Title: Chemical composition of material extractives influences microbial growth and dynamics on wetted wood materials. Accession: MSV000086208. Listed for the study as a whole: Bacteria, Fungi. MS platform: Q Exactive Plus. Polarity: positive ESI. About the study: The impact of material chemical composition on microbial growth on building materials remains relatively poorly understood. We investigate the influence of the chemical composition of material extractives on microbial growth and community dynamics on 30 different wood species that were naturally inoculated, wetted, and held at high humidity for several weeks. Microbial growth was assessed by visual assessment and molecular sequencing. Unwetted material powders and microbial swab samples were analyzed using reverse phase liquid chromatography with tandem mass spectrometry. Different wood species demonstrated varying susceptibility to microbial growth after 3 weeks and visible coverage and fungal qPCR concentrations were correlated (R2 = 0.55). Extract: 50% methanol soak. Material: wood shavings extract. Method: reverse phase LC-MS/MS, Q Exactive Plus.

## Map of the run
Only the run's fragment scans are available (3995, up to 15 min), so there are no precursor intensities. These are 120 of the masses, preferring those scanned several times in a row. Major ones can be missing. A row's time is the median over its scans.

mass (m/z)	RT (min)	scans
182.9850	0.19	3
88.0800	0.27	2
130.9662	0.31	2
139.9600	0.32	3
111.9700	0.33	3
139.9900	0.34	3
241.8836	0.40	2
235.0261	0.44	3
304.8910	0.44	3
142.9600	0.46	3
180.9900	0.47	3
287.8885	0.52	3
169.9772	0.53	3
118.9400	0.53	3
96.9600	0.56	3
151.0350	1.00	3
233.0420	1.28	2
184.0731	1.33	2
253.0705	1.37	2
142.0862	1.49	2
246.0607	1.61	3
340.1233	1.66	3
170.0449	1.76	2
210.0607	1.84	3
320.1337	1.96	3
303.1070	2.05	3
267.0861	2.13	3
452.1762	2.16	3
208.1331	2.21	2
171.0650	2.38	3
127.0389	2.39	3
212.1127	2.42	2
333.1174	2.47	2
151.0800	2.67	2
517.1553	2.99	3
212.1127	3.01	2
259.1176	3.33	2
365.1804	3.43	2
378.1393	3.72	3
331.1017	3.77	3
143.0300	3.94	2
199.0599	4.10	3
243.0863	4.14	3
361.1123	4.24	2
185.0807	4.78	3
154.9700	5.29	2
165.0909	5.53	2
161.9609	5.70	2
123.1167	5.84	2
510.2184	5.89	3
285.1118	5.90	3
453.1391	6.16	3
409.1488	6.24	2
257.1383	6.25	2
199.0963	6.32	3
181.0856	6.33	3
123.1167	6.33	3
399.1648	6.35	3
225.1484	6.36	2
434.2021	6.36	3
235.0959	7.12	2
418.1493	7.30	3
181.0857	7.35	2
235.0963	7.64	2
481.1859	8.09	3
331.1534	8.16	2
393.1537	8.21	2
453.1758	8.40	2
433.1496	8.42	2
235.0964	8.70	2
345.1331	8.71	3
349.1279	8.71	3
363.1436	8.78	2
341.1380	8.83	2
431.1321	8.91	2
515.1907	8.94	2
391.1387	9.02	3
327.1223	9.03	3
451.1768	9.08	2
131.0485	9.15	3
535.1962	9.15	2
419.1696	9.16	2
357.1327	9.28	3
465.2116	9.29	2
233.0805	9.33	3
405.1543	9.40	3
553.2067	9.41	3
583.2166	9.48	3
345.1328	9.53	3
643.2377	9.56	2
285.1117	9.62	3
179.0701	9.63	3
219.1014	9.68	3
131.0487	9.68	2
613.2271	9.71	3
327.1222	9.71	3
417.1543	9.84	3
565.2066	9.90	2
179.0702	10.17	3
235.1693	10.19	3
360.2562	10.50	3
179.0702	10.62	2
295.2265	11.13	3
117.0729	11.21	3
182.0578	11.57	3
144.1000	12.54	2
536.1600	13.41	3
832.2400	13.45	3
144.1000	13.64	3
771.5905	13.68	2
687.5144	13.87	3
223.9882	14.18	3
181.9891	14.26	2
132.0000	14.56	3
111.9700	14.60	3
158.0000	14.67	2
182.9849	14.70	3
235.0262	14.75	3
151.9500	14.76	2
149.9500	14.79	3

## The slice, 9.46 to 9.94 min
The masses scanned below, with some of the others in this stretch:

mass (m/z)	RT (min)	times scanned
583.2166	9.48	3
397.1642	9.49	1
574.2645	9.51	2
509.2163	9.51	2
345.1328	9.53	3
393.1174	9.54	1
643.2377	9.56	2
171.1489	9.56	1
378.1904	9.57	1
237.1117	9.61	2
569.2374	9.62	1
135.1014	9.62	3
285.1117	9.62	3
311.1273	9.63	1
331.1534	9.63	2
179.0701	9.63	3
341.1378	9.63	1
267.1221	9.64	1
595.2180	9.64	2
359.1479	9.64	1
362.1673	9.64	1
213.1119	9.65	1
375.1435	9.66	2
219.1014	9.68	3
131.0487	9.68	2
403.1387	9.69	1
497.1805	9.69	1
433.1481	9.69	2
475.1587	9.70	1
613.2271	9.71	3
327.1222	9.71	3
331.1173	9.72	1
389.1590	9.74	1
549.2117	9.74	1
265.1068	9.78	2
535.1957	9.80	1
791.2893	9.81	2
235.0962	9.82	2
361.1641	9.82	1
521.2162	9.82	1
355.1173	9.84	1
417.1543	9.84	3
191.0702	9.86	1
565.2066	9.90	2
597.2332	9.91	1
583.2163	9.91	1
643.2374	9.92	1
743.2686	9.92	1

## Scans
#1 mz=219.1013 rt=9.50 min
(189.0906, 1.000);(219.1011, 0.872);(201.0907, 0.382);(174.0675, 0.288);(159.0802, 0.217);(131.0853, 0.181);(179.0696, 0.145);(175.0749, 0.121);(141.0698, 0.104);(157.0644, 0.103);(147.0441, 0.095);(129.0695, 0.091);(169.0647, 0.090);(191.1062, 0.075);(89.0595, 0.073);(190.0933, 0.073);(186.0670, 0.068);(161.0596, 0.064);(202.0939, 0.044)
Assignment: The ion is C13H15O3+. Confidence 1.00.

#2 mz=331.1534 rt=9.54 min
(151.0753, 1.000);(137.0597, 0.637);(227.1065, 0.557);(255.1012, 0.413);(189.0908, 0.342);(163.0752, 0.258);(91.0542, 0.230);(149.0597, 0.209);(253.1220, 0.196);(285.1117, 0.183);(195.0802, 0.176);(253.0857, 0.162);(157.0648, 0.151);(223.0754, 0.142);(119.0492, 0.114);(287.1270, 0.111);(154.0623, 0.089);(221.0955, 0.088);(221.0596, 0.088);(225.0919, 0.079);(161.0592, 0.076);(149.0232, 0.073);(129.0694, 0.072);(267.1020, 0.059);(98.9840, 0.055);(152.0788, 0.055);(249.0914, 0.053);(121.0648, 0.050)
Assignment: Likely formula C19H22O5 ([M+H]+, ion C19H23O5+). Confidence 0.95.

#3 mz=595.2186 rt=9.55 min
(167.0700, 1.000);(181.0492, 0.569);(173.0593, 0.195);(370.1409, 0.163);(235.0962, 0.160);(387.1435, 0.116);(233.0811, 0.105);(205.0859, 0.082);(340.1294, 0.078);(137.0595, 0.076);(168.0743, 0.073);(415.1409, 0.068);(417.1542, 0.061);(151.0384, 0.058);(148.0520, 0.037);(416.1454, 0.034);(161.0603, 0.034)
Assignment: The ion is C32H35O11+. Confidence 0.92.

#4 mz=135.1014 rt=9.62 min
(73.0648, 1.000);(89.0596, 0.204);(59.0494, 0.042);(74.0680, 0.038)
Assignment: The ion is C6H15O3+. Confidence 1.00. Class: Organooxygen compounds.

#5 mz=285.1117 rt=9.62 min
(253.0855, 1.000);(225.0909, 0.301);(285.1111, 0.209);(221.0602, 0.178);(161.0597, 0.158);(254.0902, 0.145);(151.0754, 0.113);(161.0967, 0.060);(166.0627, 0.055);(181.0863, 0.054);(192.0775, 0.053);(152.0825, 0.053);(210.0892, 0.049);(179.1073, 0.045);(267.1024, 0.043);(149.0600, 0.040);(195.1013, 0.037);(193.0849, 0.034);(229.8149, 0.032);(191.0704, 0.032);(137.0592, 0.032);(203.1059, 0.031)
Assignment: The ion is C17H17O4+. May be an in-source fragment. Confidence 0.99.

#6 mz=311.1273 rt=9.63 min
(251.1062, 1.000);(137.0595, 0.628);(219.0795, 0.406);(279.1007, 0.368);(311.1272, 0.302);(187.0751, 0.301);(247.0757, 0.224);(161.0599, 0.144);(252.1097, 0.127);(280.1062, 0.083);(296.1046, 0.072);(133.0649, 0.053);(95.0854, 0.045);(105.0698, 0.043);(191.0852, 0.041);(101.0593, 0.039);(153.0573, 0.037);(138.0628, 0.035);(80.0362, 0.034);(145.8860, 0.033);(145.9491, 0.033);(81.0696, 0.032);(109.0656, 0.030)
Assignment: The ion is C19H19O4+. Confidence 0.99.

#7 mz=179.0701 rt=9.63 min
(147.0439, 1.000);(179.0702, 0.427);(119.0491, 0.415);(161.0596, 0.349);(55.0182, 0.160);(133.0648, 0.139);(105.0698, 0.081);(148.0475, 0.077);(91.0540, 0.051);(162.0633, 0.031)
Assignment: [M+H]+, C10H10O3, COc1cc(C=CC=O)ccc1O, Coniferyl aldehyde [level 2]

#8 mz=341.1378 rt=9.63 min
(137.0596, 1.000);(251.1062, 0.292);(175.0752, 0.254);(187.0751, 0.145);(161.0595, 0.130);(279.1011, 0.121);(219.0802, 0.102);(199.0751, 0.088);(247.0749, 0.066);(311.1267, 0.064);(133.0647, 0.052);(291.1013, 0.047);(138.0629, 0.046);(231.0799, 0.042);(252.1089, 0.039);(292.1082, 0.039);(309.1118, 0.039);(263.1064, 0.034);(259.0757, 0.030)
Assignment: The ion is C20H21O5+. Confidence 1.00.
Chance of each structure for C20H22O6 [M+H-H2O]+: Dehydrodiconiferyl alcohol, COc1cc(C2Oc3c(OC)cc(C=CCO)cc3C2CO)ccc1O (9%); COc1cc(C2Oc3cc(C=CCO)cc(OC)c3C2CO)ccc1O (3%); other (88%)

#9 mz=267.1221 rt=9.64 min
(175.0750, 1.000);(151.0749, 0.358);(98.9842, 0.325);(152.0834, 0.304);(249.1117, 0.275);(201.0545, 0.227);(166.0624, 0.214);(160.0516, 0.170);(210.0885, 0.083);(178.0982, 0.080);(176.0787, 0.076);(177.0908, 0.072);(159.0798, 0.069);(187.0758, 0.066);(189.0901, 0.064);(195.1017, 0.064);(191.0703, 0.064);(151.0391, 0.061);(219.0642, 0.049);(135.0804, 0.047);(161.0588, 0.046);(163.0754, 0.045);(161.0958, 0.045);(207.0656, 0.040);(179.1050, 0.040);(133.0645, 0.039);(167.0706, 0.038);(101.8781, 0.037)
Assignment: Likely formula C14H18O5 ([M+H]+, ion C14H19O5+). Confidence 0.91.

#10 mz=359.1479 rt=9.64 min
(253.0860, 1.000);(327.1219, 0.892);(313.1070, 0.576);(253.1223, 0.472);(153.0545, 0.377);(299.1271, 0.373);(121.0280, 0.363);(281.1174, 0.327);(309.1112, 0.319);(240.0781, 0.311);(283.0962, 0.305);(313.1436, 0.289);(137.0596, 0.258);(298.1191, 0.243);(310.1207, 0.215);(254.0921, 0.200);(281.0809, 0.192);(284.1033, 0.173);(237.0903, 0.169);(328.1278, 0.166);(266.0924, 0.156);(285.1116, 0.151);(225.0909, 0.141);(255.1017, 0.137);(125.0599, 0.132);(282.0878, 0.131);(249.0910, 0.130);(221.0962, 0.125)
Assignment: The ion is C20H23O6+. Confidence 1.00. Class: 2-arylbenzofuran flavonoids.

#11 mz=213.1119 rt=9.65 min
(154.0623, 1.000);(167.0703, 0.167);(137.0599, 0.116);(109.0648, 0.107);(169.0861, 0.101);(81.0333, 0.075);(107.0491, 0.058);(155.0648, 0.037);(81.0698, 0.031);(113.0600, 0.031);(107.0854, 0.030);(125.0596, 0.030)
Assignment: The ion is C11H17O4+. Confidence 1.00.

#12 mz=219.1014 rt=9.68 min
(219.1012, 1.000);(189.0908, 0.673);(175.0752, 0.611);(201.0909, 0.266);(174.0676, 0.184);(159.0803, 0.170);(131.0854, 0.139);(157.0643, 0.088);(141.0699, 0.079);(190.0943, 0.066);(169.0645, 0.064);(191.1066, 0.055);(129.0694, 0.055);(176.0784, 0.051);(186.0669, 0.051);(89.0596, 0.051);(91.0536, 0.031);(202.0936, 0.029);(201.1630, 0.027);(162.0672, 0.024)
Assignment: The ion is C13H15O3+. Confidence 1.00.

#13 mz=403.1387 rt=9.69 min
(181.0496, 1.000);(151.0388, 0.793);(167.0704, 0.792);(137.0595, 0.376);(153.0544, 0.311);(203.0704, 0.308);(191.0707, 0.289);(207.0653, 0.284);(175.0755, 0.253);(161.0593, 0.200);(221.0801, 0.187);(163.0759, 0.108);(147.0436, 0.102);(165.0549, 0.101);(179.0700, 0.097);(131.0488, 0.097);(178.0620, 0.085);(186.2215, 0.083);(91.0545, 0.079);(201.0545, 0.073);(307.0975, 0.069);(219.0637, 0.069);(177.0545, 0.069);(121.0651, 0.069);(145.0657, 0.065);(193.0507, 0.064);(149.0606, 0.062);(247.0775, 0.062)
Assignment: The ion is C21H23O8+. Confidence 1.00.

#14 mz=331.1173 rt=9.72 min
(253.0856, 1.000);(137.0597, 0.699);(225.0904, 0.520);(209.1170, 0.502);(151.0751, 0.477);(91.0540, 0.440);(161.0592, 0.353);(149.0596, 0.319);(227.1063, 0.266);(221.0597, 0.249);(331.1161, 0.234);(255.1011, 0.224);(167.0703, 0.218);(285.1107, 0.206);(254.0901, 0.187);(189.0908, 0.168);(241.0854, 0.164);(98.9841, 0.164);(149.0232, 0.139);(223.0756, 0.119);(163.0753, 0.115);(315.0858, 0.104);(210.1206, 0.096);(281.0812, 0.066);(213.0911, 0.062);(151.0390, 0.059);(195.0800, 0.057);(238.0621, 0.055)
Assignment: The ion is C18H19O6+. Confidence 0.98.

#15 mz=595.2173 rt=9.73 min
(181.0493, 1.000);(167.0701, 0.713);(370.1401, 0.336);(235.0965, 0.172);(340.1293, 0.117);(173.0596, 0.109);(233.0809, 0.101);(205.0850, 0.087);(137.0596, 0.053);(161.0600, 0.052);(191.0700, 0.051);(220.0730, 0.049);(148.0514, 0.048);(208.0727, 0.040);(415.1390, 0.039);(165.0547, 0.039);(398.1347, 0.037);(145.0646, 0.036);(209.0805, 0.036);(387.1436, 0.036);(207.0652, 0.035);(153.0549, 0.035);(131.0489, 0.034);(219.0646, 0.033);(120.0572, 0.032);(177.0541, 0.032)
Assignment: The ion is C32H35O11+. Confidence 0.92.

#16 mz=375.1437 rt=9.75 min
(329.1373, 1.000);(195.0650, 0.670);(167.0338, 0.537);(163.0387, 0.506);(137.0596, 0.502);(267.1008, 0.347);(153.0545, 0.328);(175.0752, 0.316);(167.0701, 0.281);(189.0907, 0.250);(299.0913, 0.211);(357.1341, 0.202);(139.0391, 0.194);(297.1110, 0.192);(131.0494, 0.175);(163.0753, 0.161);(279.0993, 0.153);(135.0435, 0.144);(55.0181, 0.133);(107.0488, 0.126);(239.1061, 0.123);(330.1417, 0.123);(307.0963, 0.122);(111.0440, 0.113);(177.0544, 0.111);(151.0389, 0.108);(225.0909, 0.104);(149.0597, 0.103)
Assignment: Likely formula C20H22O7 ([M+H]+, ion C20H23O7+). Confidence 0.92.
Chance of each structure for C20H22O7 [M+H]+: Nortrachelogenin, COc1cc(CC2COC(=O)C2(O)Cc2ccc(O)c(OC)c2)ccc1O (19%); thujaplicatin, COc1cc(CC2COC(=O)C2Cc2cc(O)c(O)c(OC)c2)ccc1O (3%); other (78%)

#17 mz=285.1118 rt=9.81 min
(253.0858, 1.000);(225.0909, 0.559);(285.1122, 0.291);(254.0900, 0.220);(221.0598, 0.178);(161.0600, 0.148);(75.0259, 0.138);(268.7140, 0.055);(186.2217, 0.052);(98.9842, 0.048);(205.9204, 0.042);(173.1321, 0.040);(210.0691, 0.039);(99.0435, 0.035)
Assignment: The ion is C17H17O4+. Confidence 1.00.

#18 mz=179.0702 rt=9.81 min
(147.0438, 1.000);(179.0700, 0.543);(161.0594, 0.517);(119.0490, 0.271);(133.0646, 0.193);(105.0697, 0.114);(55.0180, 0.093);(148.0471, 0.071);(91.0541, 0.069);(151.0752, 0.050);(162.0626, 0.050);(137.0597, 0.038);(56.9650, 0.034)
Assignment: [M+H]+ of Coniferyl aldehyde (C10H10O3); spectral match. COc1cc(C=CC=O)ccc1O

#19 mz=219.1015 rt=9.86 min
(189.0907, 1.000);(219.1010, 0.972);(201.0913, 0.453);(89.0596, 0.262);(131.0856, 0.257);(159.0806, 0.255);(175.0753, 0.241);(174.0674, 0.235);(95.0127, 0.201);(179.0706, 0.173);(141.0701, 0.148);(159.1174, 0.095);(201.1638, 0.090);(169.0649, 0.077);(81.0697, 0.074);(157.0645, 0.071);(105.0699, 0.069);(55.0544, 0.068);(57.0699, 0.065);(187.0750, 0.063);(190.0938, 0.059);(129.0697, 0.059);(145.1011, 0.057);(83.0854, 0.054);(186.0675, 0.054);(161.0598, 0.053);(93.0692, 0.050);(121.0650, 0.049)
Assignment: The ion is C13H15O3+. May be an in-source fragment. Confidence 1.00.

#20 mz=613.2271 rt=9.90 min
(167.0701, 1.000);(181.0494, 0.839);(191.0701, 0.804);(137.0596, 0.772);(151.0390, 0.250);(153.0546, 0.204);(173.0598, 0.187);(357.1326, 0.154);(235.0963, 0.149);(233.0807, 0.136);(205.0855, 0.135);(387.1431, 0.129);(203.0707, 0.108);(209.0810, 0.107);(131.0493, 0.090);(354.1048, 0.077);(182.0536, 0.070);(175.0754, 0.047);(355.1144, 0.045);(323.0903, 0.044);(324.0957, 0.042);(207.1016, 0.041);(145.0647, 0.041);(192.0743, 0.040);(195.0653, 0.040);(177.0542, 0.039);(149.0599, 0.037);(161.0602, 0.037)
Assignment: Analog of HDPP-syringaresinol (COc1cc(C(=O)C(CO)Oc2c(OC)cc(C3OCC4C(c5cc(OC)c(O)c(OC)c5)OCC34)cc2OC)cc(OC)c1O); mass difference -30.0106, -CH2O. Formula C32H36O12, [M+H]+. Treat the relationship as a lead only.

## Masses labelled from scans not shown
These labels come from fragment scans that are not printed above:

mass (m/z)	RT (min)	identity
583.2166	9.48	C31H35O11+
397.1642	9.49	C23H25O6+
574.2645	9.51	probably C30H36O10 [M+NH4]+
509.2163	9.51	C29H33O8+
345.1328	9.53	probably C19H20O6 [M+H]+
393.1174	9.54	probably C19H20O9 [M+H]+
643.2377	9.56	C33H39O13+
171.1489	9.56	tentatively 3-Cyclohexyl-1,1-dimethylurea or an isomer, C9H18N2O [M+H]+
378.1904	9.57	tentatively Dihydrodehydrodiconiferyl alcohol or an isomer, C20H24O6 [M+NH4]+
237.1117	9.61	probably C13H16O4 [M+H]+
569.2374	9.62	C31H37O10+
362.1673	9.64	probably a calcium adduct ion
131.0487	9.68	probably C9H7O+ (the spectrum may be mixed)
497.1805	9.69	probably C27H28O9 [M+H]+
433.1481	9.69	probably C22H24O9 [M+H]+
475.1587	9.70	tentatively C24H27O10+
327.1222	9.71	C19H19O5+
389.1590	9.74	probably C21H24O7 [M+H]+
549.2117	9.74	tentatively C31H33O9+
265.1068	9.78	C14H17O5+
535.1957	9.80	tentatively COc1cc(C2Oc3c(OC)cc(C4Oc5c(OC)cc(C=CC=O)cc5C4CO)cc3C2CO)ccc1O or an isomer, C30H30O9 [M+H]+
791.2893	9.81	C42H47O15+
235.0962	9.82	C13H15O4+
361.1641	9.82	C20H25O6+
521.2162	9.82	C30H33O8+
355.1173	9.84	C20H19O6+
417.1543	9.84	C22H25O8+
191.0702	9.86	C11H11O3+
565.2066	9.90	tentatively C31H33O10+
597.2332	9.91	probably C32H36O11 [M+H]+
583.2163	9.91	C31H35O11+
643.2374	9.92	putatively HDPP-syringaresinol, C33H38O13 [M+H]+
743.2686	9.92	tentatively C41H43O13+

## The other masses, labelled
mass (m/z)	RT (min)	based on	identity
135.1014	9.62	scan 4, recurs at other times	C6H15O3+ (perhaps background, or a peak's tail)
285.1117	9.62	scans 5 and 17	C17H17O4+
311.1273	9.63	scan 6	C19H19O4+
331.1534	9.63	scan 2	probably C19H22O5 [M+H]+
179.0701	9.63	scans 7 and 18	putatively Coniferyl aldehyde, C10H10O3 [M+H]+
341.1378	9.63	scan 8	C20H21O5+
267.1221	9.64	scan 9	probably C14H18O5 [M+H]+
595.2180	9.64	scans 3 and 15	C32H35O11+
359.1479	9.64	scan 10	C20H23O6+
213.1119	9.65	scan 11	C11H17O4+
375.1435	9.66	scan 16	probably C20H22O7 [M+H]+
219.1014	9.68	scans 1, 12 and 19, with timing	probably [M+H-H2O]+ of the molecule that gives 237.1117 (C13H16O4)
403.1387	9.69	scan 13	C21H23O8+
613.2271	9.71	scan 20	probably C32H36O12 [M+H]+
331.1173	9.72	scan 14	C18H19O6+

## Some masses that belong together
- At 9.61 min, 2 masses probably come from one molecule, C13H16O4: 237.1117 [M+H]+ and 219.1014 [M+H-H2O]+.